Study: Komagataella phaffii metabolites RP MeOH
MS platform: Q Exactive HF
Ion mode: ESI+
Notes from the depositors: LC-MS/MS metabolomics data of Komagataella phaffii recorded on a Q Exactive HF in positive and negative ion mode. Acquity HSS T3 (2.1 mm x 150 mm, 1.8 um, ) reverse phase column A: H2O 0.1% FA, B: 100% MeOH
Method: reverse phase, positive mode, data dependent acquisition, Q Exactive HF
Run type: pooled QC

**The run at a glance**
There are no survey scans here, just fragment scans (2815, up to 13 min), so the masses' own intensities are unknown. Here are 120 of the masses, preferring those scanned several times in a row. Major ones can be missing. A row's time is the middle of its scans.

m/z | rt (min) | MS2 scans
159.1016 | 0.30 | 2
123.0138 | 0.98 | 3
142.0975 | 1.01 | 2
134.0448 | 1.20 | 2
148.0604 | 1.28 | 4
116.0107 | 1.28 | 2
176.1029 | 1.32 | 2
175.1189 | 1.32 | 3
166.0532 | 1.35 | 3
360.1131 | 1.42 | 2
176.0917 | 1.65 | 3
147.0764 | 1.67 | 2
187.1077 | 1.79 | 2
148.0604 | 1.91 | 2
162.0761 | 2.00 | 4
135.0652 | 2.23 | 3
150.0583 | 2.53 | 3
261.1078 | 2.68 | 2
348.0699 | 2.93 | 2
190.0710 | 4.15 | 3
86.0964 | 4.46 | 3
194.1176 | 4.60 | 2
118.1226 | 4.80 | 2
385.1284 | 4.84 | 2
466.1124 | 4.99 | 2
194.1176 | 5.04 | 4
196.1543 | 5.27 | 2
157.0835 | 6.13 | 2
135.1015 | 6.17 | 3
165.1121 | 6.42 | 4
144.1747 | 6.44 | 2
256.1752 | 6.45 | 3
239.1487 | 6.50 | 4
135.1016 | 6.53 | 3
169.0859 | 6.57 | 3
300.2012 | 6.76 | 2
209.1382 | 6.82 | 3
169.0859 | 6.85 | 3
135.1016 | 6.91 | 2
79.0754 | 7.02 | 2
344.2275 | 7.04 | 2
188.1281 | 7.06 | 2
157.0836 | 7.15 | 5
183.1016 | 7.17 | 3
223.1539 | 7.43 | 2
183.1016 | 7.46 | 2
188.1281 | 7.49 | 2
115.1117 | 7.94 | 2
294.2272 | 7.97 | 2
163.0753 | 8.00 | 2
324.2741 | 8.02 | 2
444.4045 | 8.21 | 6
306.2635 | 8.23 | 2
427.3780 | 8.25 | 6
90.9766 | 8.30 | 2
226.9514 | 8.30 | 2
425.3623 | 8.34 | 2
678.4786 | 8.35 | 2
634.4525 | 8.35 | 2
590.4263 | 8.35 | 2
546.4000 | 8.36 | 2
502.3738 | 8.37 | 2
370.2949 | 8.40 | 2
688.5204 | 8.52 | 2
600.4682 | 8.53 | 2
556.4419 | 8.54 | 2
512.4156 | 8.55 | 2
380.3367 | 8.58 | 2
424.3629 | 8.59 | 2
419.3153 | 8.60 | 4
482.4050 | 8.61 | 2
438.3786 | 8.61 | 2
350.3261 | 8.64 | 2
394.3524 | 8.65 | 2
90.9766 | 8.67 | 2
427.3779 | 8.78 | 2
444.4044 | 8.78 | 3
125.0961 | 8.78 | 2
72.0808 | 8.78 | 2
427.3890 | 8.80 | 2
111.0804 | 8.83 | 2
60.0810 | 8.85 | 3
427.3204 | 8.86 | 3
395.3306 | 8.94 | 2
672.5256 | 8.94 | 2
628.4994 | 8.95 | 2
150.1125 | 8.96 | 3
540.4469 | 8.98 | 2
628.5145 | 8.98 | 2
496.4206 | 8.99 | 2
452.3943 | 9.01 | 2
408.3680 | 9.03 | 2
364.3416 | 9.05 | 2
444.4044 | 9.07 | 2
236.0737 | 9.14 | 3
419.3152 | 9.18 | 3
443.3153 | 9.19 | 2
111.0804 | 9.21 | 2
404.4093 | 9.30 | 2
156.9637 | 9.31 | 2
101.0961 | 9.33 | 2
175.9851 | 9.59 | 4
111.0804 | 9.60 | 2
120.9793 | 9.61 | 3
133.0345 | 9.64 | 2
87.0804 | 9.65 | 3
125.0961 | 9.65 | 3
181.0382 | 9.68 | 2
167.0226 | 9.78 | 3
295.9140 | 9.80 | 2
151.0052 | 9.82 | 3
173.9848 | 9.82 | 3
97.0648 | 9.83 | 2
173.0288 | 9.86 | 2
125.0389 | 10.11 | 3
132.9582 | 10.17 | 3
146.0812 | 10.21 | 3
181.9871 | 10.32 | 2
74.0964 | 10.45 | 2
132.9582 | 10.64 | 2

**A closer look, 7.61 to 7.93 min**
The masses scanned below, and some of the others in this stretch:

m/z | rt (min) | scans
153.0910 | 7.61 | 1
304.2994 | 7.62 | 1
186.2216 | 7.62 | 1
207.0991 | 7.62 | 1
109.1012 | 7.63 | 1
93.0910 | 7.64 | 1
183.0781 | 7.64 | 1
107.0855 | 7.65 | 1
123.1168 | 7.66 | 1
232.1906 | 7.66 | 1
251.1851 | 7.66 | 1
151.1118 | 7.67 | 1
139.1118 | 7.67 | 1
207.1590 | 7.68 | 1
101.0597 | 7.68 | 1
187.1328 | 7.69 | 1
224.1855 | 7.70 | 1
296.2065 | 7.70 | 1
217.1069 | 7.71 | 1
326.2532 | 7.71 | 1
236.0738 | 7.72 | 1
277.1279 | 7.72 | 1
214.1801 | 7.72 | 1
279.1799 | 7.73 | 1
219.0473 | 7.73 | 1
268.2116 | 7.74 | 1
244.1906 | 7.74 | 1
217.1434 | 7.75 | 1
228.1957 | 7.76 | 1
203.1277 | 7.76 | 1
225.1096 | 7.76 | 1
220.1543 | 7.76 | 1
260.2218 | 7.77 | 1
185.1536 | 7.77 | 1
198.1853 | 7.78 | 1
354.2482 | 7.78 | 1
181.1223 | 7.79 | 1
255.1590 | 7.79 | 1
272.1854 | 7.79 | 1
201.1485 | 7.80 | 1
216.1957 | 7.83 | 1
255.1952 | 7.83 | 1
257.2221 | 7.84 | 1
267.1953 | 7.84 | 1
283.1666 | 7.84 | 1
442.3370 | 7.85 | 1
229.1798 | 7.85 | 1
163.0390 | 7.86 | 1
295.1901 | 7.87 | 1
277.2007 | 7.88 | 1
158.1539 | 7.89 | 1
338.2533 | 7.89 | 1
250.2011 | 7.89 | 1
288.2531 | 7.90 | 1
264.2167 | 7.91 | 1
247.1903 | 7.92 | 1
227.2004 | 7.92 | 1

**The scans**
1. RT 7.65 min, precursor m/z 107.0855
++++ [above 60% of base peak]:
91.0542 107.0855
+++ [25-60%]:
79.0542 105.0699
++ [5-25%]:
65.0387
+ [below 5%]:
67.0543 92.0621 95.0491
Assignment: The ion is C8H11+.
Annotated peaks:
- m/z 107.0855 C8H11+ (precursor)
- m/z 91.0542 C7H7+
- m/z 79.0542 C6H7+
- m/z 65.0387 C5H5+

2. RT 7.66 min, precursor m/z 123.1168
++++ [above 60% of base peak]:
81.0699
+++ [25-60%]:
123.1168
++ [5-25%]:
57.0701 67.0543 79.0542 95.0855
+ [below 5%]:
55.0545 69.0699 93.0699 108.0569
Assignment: The ion is C9H15+.
Annotated peaks:
- m/z 123.1168 C9H15+ (precursor)
- m/z 95.0855 C7H11+
- m/z 81.0699 C6H9+
- m/z 79.0542 C6H7+
- m/z 67.0543 C5H7+
- m/z 57.0701 C4H9+

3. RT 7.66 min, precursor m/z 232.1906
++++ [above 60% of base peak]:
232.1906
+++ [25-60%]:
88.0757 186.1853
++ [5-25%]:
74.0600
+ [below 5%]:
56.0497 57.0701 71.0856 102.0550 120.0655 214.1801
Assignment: Level 3: related to the [M+H]+ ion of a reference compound, CCCCCCCCNC(CO)C(=O)O, with +CH2 (+14.0157 Da). 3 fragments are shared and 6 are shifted. Formula C12H25NO3, [M+H]+. The link is tentative.
Annotated peaks:
- m/z 232.1906 C12H26NO3+ (precursor)
- m/z 214.1801 C12H24NO2+
- m/z 186.1853 C11H24NO+
- m/z 120.0655 C4H10NO3+
- m/z 102.0550 C4H8NO2+
- m/z 88.0757 C4H10NO+
- m/z 74.0600 C3H8NO+
- m/z 71.0856 C5H11+
- m/z 57.0701 C4H9+
- m/z 56.0497 C3H6N+

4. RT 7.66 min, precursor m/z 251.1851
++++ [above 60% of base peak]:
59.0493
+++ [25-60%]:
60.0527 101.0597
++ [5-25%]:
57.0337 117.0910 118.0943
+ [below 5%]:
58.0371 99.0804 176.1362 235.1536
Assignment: Tentatively Tetrapropylene glycol, CC(O)COC(C)COC(C)COC(C)CO (C12H26O5, [M+H]+).
Annotated peaks:
- m/z 117.0910 C6H13O2+
- m/z 101.0597 C5H9O2+
- m/z 59.0493 C3H7O+
- m/z 57.0337 C3H5O+
Possible structures for C12H26O5 [M+H]+ (probability):
- 0.67 Tetrapropylene glycol, CC(O)COC(C)COC(C)COC(C)CO
- 0.05 CC(O)COC(C)COCC(C)OCC(C)O
- 0.28 something else

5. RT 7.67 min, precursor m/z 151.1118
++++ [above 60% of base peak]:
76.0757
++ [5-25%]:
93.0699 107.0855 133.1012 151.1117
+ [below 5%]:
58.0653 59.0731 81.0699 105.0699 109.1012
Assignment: The ion is C10H15O+. Some main peaks are unassigned, so the spectrum may be mixed.

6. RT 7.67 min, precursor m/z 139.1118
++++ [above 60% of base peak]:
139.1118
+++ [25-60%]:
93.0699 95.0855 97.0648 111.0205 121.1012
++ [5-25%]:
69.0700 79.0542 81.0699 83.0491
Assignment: The ion is C9H15O+.
Annotated peaks:
- m/z 139.1118 C9H15O+ (precursor)
- m/z 121.1012 C9H13+
- m/z 97.0648 C6H9O+
- m/z 95.0855 C7H11+
- m/z 93.0699 C7H9+
- m/z 83.0491 C5H7O+
- m/z 81.0699 C6H9+
- m/z 79.0542 C6H7+
- m/z 69.0700 C5H9+

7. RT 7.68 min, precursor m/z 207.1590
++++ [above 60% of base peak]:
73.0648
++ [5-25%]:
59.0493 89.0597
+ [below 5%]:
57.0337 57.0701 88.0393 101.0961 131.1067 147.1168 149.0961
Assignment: Ion C10H23O4+, likely [M+H]+ of C10H22O4; structure open. Likely class: Organooxygen compounds.
Annotated peaks:
- m/z 131.1067 C7H15O2+
- m/z 89.0597 C4H9O2+
- m/z 73.0648 C4H9O+
- m/z 59.0493 C3H7O+
Possible structures for C10H22O4 [M+H]+ (probability):
- 0.23 COCC(C)OCC(C)OCC(C)O
- 0.05 3-[3-(3-methoxypropoxy)propoxy]propan-1-ol, COCCCOCCCOCCCO
- 0.03 1-[1-(2-methoxypropoxy)propan-2-yloxy]propan-2-ol, COC(C)COCC(C)OCC(C)O
- 0.69 something else

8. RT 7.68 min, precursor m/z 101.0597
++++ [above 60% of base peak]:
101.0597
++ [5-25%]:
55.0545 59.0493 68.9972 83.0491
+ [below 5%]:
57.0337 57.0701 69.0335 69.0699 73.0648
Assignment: Ion C5H9O2+, likely [M+H]+ of C5H8O2; structure open.
Annotated peaks:
- m/z 101.0597 C5H9O2+ (precursor)
- m/z 83.0491 C5H7O+
- m/z 73.0648 C4H9O+
- m/z 69.0335 C4H5O+
- m/z 59.0493 C3H7O+
- m/z 57.0701 C4H9+
- m/z 57.0337 C3H5O+
- m/z 55.0545 C4H7+
Possible structures (probability):
- 0.17 5-valerolactone, O=C1CCCCO1 as [M+H]+
- 0.04 4-Hydroxyisovaleric acid, CC(CO)CC(=O)O as [M+H-H2O]+
- 0.03 Gamma-Valerolactone, CC1CCC(=O)O1 as [M+H]+
- 0.76 something else

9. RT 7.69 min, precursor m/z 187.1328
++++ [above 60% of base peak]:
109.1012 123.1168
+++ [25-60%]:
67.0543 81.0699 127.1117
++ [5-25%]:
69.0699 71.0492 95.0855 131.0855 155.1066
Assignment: The ion is C10H19O3+.
Annotated peaks:
- m/z 155.1066 C9H15O2+
- m/z 127.1117 C8H15O+
- m/z 123.1168 C9H15+
- m/z 109.1012 C8H13+
- m/z 95.0855 C7H11+
- m/z 81.0699 C6H9+
- m/z 71.0492 C4H7O+
- m/z 69.0699 C5H9+
- m/z 67.0543 C5H7+

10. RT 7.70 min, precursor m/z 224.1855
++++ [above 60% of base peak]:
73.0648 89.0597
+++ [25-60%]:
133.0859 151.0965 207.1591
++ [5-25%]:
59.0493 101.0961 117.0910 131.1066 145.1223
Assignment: Comes out with scan 7, and together they fit one molecule, C10H22O4, as [M+H]+ there and [M+NH4]+ here. [M+NH4]+ of C10H22O4: Triethylene glycol monobutyl ether, CCCCOCCOCCOCCO.
Annotated peaks:
- m/z 207.1591 C10H23O4+
- m/z 151.0965 C6H15O4+ (*OCCOCCOCCO)
- m/z 145.1223 C8H17O2+ (*CCOCCOCCCC)
- m/z 131.1066 C7H15O2+ (*COCCOCCCC)
- m/z 117.0910 C6H13O2+ (*OCCOCCCC)
- m/z 101.0961 C6H13O+ (*CCOCCCC)
- m/z 89.0597 C4H9O2+ (*CCOCCO)
- m/z 73.0648 C4H9O+ (*OCCCC)
- m/z 59.0493 C3H7O+
Possible structures for C10H22O4 [M+NH4]+ (probability):
- 0.94 Triethylene glycol monobutyl ether, CCCCOCCOCCOCCO
- 0.06 something else

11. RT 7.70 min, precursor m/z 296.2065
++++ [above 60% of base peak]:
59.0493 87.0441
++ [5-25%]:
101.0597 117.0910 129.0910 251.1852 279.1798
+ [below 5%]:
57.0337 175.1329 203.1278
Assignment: Ion C13H30NO6+, likely [M+NH4]+ of C13H26O6; structure open.
Annotated peaks:
- m/z 279.1798 C13H27O6+
- m/z 251.1852 C12H27O5+
- m/z 129.0910 C7H13O2+
- m/z 117.0910 C6H13O2+
- m/z 101.0597 C5H9O2+
- m/z 87.0441 C4H7O2+
- m/z 59.0493 C3H7O+
Possible structures for C13H26O6 [M+NH4]+ (probability):
- 0.09 CC(O)COC(C)COC(C)COC(C)COC=O (in silico)
- 0.03 O=COCCCOCCCOCCCOCCCO (in silico)
- 0.03 CC(COC(C)COC(C)COC(C)CO)OC=O (in silico)
- 0.85 something else

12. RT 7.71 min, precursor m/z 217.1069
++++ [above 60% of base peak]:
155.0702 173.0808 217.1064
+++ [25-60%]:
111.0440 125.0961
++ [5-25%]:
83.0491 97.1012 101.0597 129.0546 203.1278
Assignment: The ion is C10H17O5+.
Annotated peaks:
- m/z 217.1064 C10H17O5+ (precursor)
- m/z 173.0808 C8H13O4+
- m/z 155.0702 C8H11O3+
- m/z 129.0546 C6H9O3+
- m/z 125.0961 C8H13O+
- m/z 111.0440 C6H7O2+
- m/z 101.0597 C5H9O2+
- m/z 97.1012 C7H13+
- m/z 83.0491 C5H7O+

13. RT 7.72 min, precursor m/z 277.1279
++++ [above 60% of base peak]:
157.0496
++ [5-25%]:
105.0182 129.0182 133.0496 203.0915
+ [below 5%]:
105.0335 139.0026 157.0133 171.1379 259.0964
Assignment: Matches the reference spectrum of Triethyl citrate. Formula C12H20O7, ion [M+H]+, structure CCOC(=O)CC(O)(CC(=O)OCC)C(=O)OCC.
Annotated peaks:
- m/z 203.0915 C9H15O5+
- m/z 157.0496 C7H9O4+
- m/z 133.0496 C5H9O4+
- m/z 129.0182 C5H5O4+
- m/z 105.0182 C3H5O4+

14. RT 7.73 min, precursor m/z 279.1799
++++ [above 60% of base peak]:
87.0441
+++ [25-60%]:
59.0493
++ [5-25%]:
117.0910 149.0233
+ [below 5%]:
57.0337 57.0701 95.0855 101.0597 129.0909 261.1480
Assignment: Comes out with scan 11, and together they fit one molecule, C13H26O6, as [M+NH4]+ there and [M+H]+ here. The ion is then C13H27O6+.
Annotated peaks:
- m/z 129.0909 C7H13O2+
- m/z 117.0910 C6H13O2+
- m/z 87.0441 C4H7O2+
- m/z 59.0493 C3H7O+
Possible structures for C13H26O6 [M+H]+ (probability):
- 0.11 CC(O)COC(C)COC(C)COC(C)COC=O (in silico)
- 0.03 CC(COC(C)COC(C)COC(C)CO)OC=O (in silico)
- 0.86 something else

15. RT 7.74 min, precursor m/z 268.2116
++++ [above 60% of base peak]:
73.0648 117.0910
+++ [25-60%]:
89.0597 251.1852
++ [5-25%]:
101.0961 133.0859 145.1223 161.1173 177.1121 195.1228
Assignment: Comes out with scan 4, and together they fit one molecule, C12H26O5, as [M+H]+ there and [M+NH4]+ here. So this ion is probably C12H30NO5+.
Annotated peaks:
- m/z 251.1852 C12H27O5+
- m/z 195.1228 C8H19O5+
- m/z 145.1223 C8H17O2+
- m/z 133.0859 C6H13O3+
- m/z 117.0910 C6H13O2+
- m/z 101.0961 C6H13O+
- m/z 89.0597 C4H9O2+
- m/z 73.0648 C4H9O+
Possible structures for C12H26O5 [M+NH4]+ (probability):
- 0.10 Tetraethyleneglycol monobutyl ether, CCCCOCCOCCOCCOCCO
- 0.05 3,6,9,12,15-Pentaoxaheptadecane, CCOCCOCCOCCOCCOCC
- 0.85 something else

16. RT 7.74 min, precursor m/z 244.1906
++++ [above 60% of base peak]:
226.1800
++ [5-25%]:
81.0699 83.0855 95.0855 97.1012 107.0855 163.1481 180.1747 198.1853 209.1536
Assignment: Ion C13H26NO3+, likely [M+H]+ of C13H25NO3; structure open.
Annotated peaks:
- m/z 226.1800 C13H24NO2+
- m/z 209.1536 C13H21O2+
- m/z 198.1853 C12H24NO+
- m/z 180.1747 C12H22N+
- m/z 163.1481 C12H19+
- m/z 107.0855 C8H11+
- m/z 97.1012 C7H13+
- m/z 95.0855 C7H11+
- m/z 83.0855 C6H11+
- m/z 81.0699 C6H9+
Possible structures for C13H25NO3 [M+H]+ (probability):
- 0.21 13-amino-13-oxotridecanoic acid, NC(=O)CCCCCCCCCCCC(=O)O (in silico)
- 0.79 something else

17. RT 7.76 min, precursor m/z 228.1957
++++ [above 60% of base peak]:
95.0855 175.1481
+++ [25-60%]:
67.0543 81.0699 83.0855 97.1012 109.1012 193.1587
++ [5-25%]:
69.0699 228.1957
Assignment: The ion is C13H26NO2+.
Annotated peaks:
- m/z 228.1957 C13H26NO2+ (precursor)
- m/z 193.1587 C13H21O+
- m/z 175.1481 C13H19+
- m/z 109.1012 C8H13+
- m/z 97.1012 C7H13+
- m/z 95.0855 C7H11+
- m/z 83.0855 C6H11+
- m/z 81.0699 C6H9+
- m/z 69.0699 C5H9+
- m/z 67.0543 C5H7+

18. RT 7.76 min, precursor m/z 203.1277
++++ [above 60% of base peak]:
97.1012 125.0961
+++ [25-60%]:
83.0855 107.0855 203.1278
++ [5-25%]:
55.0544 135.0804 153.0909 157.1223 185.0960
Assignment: The ion is C10H19O4+. Possibly formed in the source.
Annotated peaks:
- m/z 203.1278 C10H19O4+ (precursor)
- m/z 157.1223 C9H17O2+
- m/z 153.0909 C9H13O2+
- m/z 135.0804 C9H11O+
- m/z 125.0961 C8H13O+
- m/z 107.0855 C8H11+
- m/z 97.1012 C7H13+
- m/z 83.0855 C6H11+
- m/z 55.0544 C4H7+

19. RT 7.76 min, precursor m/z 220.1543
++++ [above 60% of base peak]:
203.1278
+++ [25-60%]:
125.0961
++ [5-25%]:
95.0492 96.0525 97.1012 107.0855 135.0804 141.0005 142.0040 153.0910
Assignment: Ion C10H22NO4+, likely [M+NH4]+ of C10H18O4; structure open.
Annotated peaks:
- m/z 203.1278 C10H19O4+
- m/z 153.0910 C9H13O2+
- m/z 135.0804 C9H11O+
- m/z 125.0961 C8H13O+
- m/z 107.0855 C8H11+
- m/z 97.1012 C7H13+
- m/z 95.0492 C6H7O+
Possible structures for C10H18O4 [M+NH4]+ (probability):
- 0.23 COC(=O)CCCCCCCC(=O)O
- 0.21 Sebacic acid, O=C(O)CCCCCCCCC(=O)O
- 0.56 something else

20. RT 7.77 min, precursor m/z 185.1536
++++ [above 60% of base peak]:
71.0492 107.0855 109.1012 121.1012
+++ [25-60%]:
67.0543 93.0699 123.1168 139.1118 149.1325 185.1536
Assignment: Ion C11H21O2+, likely [M+H]+ of C11H20O2; structure open.
Annotated peaks:
- m/z 185.1536 C11H21O2+ (precursor)
- m/z 149.1325 C11H17+
- m/z 139.1118 C9H15O+
- m/z 123.1168 C9H15+
- m/z 121.1012 C9H13+
- m/z 109.1012 C8H13+
- m/z 107.0855 C8H11+
- m/z 93.0699 C7H9+
- m/z 71.0492 C4H7O+
- m/z 67.0543 C5H7+

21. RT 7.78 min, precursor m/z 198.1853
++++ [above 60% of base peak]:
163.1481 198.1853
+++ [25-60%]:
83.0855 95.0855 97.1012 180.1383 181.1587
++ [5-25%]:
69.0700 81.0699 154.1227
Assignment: The ion is C12H24NO+.
Annotated peaks:
- m/z 198.1853 C12H24NO+ (precursor)
- m/z 181.1587 C12H21O+
- m/z 163.1481 C12H19+
- m/z 154.1227 C9H16NO+
- m/z 97.1012 C7H13+
- m/z 95.0855 C7H11+
- m/z 83.0855 C6H11+
- m/z 81.0699 C6H9+
- m/z 69.0700 C5H9+

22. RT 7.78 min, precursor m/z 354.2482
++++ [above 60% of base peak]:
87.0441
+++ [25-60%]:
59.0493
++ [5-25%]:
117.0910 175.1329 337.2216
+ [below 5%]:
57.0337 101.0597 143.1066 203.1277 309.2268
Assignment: Ion C16H36NO7+, likely [M+NH4]+ of C16H32O7; structure open.
Annotated peaks:
- m/z 337.2216 C16H33O7+
- m/z 309.2268 C15H33O6+
- m/z 175.1329 C9H19O3+
- m/z 117.0910 C6H13O2+
- m/z 101.0597 C5H9O2+
- m/z 87.0441 C4H7O2+
- m/z 59.0493 C3H7O+
Possible structures for C16H32O7 [M+NH4]+ (probability):
- 0.11 CC(O)COC(C)COC(C)COC(C)COC(C)COC=O (in silico)
- 0.05 CC(COC(C)COC(C)COC(C)COC(C)CO)OC=O (in silico)
- 0.84 something else

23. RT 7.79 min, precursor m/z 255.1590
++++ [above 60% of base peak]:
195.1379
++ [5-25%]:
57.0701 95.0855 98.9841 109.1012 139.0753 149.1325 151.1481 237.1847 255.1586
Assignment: The ion is C14H23O4+.
Annotated peaks:
- m/z 255.1586 C14H23O4+ (precursor)
- m/z 195.1379 C12H19O2+
- m/z 151.1481 C11H19+
- m/z 149.1325 C11H17+
- m/z 139.0753 C8H11O2+
- m/z 109.1012 C8H13+
- m/z 95.0855 C7H11+
- m/z 57.0701 C4H9+

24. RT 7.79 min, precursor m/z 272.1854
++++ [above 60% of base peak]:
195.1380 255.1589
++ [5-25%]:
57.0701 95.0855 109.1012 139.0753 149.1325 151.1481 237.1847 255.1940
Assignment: The ion is C14H26NO4+.
Annotated peaks:
- m/z 255.1589 C14H23O4+
- m/z 195.1380 C12H19O2+
- m/z 151.1481 C11H19+
- m/z 149.1325 C11H17+
- m/z 139.0753 C8H11O2+
- m/z 109.1012 C8H13+
- m/z 95.0855 C7H11+
- m/z 57.0701 C4H9+

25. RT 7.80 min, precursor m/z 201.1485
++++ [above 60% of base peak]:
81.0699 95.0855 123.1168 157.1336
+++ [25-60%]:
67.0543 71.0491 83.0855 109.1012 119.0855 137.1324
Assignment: Level 4: C11H21O3+.
Annotated peaks:
- m/z 137.1324 C10H17+
- m/z 123.1168 C9H15+
- m/z 119.0855 C9H11+
- m/z 109.1012 C8H13+
- m/z 95.0855 C7H11+
- m/z 83.0855 C6H11+
- m/z 81.0699 C6H9+
- m/z 71.0491 C4H7O+
- m/z 67.0543 C5H7+

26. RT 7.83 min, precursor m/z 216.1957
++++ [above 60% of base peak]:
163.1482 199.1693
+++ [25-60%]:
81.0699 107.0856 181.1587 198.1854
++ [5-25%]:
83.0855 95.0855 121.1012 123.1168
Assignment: The ion is C12H26NO2+.
Annotated peaks:
- m/z 199.1693 C12H23O2+
- m/z 198.1854 C12H24NO+
- m/z 181.1587 C12H21O+
- m/z 163.1482 C12H19+
- m/z 123.1168 C9H15+
- m/z 121.1012 C9H13+
- m/z 107.0856 C8H11+
- m/z 95.0855 C7H11+
- m/z 83.0855 C6H11+
- m/z 81.0699 C6H9+

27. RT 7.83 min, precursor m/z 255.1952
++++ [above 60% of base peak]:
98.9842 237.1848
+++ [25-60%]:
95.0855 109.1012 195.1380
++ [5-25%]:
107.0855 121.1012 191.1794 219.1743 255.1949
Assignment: The ion is C15H27O3+.
Annotated peaks:
- m/z 255.1949 C15H27O3+ (precursor)
- m/z 237.1848 C15H25O2+
- m/z 219.1743 C15H23O+
- m/z 195.1380 C12H19O2+
- m/z 191.1794 C14H23+
- m/z 121.1012 C9H13+
- m/z 109.1012 C8H13+
- m/z 107.0855 C8H11+
- m/z 95.0855 C7H11+
Possible structures for C15H26O3 [M+H]+ (probability):
- 0.09 6-Acetoxydihydrotheaspirane, CC(=O)OC1(C)CCCC(C)(C)C12CCC(C)O2
- 0.05 oxacyclohexadecane-2,12-dione, O=C1CCCCCCCCCC(=O)OCCCC1
- 0.04 Oxacyclohexadecane-2,13-dione, O=C1CCCCCCCCCCC(=O)OCCC1
- 0.82 something else

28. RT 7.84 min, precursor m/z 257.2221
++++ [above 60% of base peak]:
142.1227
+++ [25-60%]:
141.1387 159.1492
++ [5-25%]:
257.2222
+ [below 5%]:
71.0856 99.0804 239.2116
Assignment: The ion is C14H29N2O2+.
Annotated peaks:
- m/z 257.2222 C14H29N2O2+ (precursor)
- m/z 159.1492 C8H19N2O+
- m/z 142.1227 C8H16NO+
- m/z 141.1387 C8H17N2+
- m/z 71.0856 C5H11+

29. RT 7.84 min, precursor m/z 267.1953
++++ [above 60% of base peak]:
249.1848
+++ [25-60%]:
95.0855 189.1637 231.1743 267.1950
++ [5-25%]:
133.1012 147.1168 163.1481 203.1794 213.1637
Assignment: Level 3: related to the [M+H-H2O]+ ion of 12,15-dihydroxy-7-methyl-8-oxabicyclo[11.3.0]hexadeca-2,10-dien-9-one, CC1CCCC=CC2CC(O)CC2C(O)C=CC(=O)O1, with +H4 (+4.0313 Da). 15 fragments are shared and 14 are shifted. That gives C16H27O3+. The scaffold is a hypothesis.
Annotated peaks:
- m/z 267.1950 C16H27O3+ (precursor)
- m/z 249.1848 C16H25O2+
- m/z 231.1743 C16H23O+
- m/z 213.1637 C16H21+
- m/z 203.1794 C15H23+
- m/z 189.1637 C14H21+
- m/z 163.1481 C12H19+
- m/z 147.1168 C11H15+
- m/z 133.1012 C10H13+
- m/z 95.0855 C7H11+

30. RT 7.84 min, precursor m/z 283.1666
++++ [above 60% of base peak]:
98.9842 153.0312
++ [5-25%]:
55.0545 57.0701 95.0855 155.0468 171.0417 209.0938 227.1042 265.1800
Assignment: Ion C12H28O5P+, likely [M+H]+ of C12H27O5P; structure open.
Annotated peaks:
- m/z 227.1042 C8H20O5P+
- m/z 209.0938 C8H18O4P+
- m/z 171.0417 C4H12O5P+
- m/z 155.0468 C4H12O4P+
- m/z 153.0312 C4H10O4P+
- m/z 98.9842 H4O4P+
- m/z 95.0855 C7H11+
- m/z 57.0701 C4H9+
- m/z 55.0545 C4H7+
Possible structures for C12H27O5P [M+H]+ (probability):
- 0.07 dibutyl 3-hydroxybutyl phosphate, CCCCOP(=O)(OCCCC)OCCC(C)O
- 0.04 CCCCOP(=O)(OCCCC)OCC(O)CC (in silico)
- 0.89 something else

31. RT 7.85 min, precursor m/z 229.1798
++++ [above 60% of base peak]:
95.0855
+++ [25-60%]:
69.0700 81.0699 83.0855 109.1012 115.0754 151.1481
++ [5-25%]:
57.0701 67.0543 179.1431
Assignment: Ion C13H25O3+, likely [M+H]+ of C13H24O3; structure open.
Annotated peaks:
- m/z 179.1431 C12H19O+
- m/z 151.1481 C11H19+
- m/z 115.0754 C6H11O2+
- m/z 109.1012 C8H13+
- m/z 95.0855 C7H11+
- m/z 83.0855 C6H11+
- m/z 81.0699 C6H9+
- m/z 69.0700 C5H9+
- m/z 67.0543 C5H7+
- m/z 57.0701 C4H9+

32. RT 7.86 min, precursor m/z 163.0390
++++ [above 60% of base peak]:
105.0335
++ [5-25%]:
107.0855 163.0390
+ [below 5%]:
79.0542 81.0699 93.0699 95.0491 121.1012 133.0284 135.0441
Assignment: The ion is C9H7O3+.
Annotated peaks:
- m/z 163.0390 C9H7O3+ (precursor)
- m/z 135.0441 C8H7O2+
- m/z 105.0335 C7H5O+

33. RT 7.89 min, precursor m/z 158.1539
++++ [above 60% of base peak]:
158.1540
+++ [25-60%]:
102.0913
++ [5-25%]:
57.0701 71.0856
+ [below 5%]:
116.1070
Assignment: Ion C9H20NO+, likely [M+H]+ of C9H19NO; structure open.
Annotated peaks:
- m/z 158.1540 C9H20NO+ (precursor)
- m/z 102.0913 C5H12NO+
- m/z 71.0856 C5H11+
- m/z 57.0701 C4H9+
Possible structures for C9H19NO [M+H]+ (probability):
- 0.47 N,N-dibutylformamide, CCCCN(C=O)CCCC
- 0.08 N-tert-butyl-2,2-dimethylpropanamide, CC(C)(C)NC(=O)C(C)(C)C
- 0.04 N-butyl-N-(2-methylpropyl)formamide, CCCCN(C=O)CC(C)C
- 0.41 something else

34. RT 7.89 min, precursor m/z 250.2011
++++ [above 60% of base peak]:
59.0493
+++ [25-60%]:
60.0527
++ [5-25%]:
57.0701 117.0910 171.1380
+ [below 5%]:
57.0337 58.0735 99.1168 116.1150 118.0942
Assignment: Ion C12H28NO4+, likely [M+NH4]+ of C12H24O4; structure open.
Annotated peaks:
- m/z 171.1380 C10H19O2+
- m/z 117.0910 C6H13O2+
- m/z 59.0493 C3H7O+
- m/z 57.0701 C4H9+

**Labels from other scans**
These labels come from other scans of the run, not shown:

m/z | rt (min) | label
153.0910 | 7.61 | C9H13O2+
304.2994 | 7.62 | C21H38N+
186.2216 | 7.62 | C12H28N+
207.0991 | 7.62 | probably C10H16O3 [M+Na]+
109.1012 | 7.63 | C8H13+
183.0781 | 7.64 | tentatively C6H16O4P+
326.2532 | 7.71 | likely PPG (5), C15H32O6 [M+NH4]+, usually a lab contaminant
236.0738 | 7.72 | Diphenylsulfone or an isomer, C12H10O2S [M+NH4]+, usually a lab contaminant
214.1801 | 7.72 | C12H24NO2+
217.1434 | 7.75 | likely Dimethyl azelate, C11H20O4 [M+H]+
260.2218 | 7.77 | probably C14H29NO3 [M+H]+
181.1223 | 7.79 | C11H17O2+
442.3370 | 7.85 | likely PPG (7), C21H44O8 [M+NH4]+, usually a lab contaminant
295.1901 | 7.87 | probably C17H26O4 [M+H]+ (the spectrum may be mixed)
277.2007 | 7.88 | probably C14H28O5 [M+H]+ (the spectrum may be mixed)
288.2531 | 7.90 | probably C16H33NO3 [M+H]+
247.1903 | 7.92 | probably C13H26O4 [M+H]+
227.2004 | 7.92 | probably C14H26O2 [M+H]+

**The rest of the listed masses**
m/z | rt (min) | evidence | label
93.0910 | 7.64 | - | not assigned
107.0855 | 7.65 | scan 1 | C8H11+
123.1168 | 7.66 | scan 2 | C9H15+
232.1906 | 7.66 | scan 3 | probably C12H25NO3 [M+H]+
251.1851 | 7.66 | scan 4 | tentatively Tetrapropylene glycol, C12H26O5 [M+H]+, usually a lab contaminant
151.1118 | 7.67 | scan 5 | probably C10H15O+ (the spectrum may be mixed)
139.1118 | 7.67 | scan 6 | C9H15O+
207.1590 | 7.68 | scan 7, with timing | probably [M+H]+ of the molecule that gives 224.1855 (Triethylene glycol monobutyl ether), usually a lab contaminant
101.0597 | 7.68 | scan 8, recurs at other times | probably C5H8O2 [M+H]+ (perhaps background, or a peak's tail)
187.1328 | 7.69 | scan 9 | C10H19O3+
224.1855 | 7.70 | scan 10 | Triethylene glycol monobutyl ether, C10H22O4 [M+NH4]+, usually a lab contaminant
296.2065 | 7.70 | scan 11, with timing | probably [M+NH4]+ of the molecule that gives 279.1799 (C13H26O6)
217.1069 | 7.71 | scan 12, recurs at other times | C10H17O5+ (perhaps background, or a peak's tail)
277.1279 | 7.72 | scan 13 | putatively Triethyl citrate, C12H20O7 [M+H]+, usually a lab contaminant
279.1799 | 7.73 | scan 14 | probably C13H26O6 [M+H]+
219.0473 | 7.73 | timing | probably [M+H]+ of the molecule that gives 236.0738 (Diphenylsulfone or an isomer), usually a lab contaminant
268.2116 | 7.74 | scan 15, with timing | probably [M+NH4]+ of the molecule that gives 251.1851 (tentatively Tetrapropylene glycol), usually a lab contaminant
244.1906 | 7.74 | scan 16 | probably C13H25NO3 [M+H]+
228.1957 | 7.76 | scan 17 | C13H26NO2+
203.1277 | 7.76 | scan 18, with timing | probably [M+H]+ of the molecule that gives 220.1543 (C10H18O4)
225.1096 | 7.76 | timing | probably [M+Na]+ of the molecule that gives 220.1543 (C10H18O4)
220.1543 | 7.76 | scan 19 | probably C10H18O4 [M+NH4]+
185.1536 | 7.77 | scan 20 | probably C11H20O2 [M+H]+
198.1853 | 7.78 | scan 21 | C12H24NO+
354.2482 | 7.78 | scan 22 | probably C16H32O7 [M+NH4]+
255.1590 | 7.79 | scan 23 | C14H23O4+
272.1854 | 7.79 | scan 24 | C14H26NO4+
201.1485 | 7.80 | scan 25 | C11H21O3+
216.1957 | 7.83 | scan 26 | C12H26NO2+
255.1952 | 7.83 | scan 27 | C15H27O3+
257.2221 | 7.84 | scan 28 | C14H29N2O2+
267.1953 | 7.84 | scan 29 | C16H27O3+
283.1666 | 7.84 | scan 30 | probably C12H27O5P [M+H]+
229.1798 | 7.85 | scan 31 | probably C13H24O3 [M+H]+
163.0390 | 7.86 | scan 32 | C9H7O3+
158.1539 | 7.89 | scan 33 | probably C9H19NO [M+H]+
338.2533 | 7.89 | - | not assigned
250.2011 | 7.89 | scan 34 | probably C12H24O4 [M+NH4]+
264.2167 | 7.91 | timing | probably [M+NH4]+ of the molecule that gives 247.1903 (C13H26O4)

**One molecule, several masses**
- At 7.66 min, 2 masses probably come from one molecule, tentatively Tetrapropylene glycol (C12H26O5), usually a lab contaminant: 251.1851 [M+H]+ and 268.2116 [M+NH4]+.
- At 7.70 min, 2 masses probably come from one molecule, Triethylene glycol monobutyl ether (C10H22O4), usually a lab contaminant: 224.1855 [M+NH4]+ and 207.1590 [M+H]+.
- At 7.72 min, 2 masses probably come from one molecule, Diphenylsulfone or an isomer (C12H10O2S), usually a lab contaminant: 236.0738 [M+NH4]+ and 219.0473 [M+H]+.
- At 7.73 min, 2 masses probably come from one molecule, C13H26O6: 279.1799 [M+H]+ and 296.2065 [M+NH4]+.
- At 7.76 min, 3 masses probably come from one molecule, C10H18O4: 220.1543 [M+NH4]+, 203.1277 [M+H]+ and 225.1096 [M+Na]+.
- At 7.92 min, 2 masses probably come from one molecule, C13H26O4: 247.1903 [M+H]+ and 264.2167 [M+NH4]+.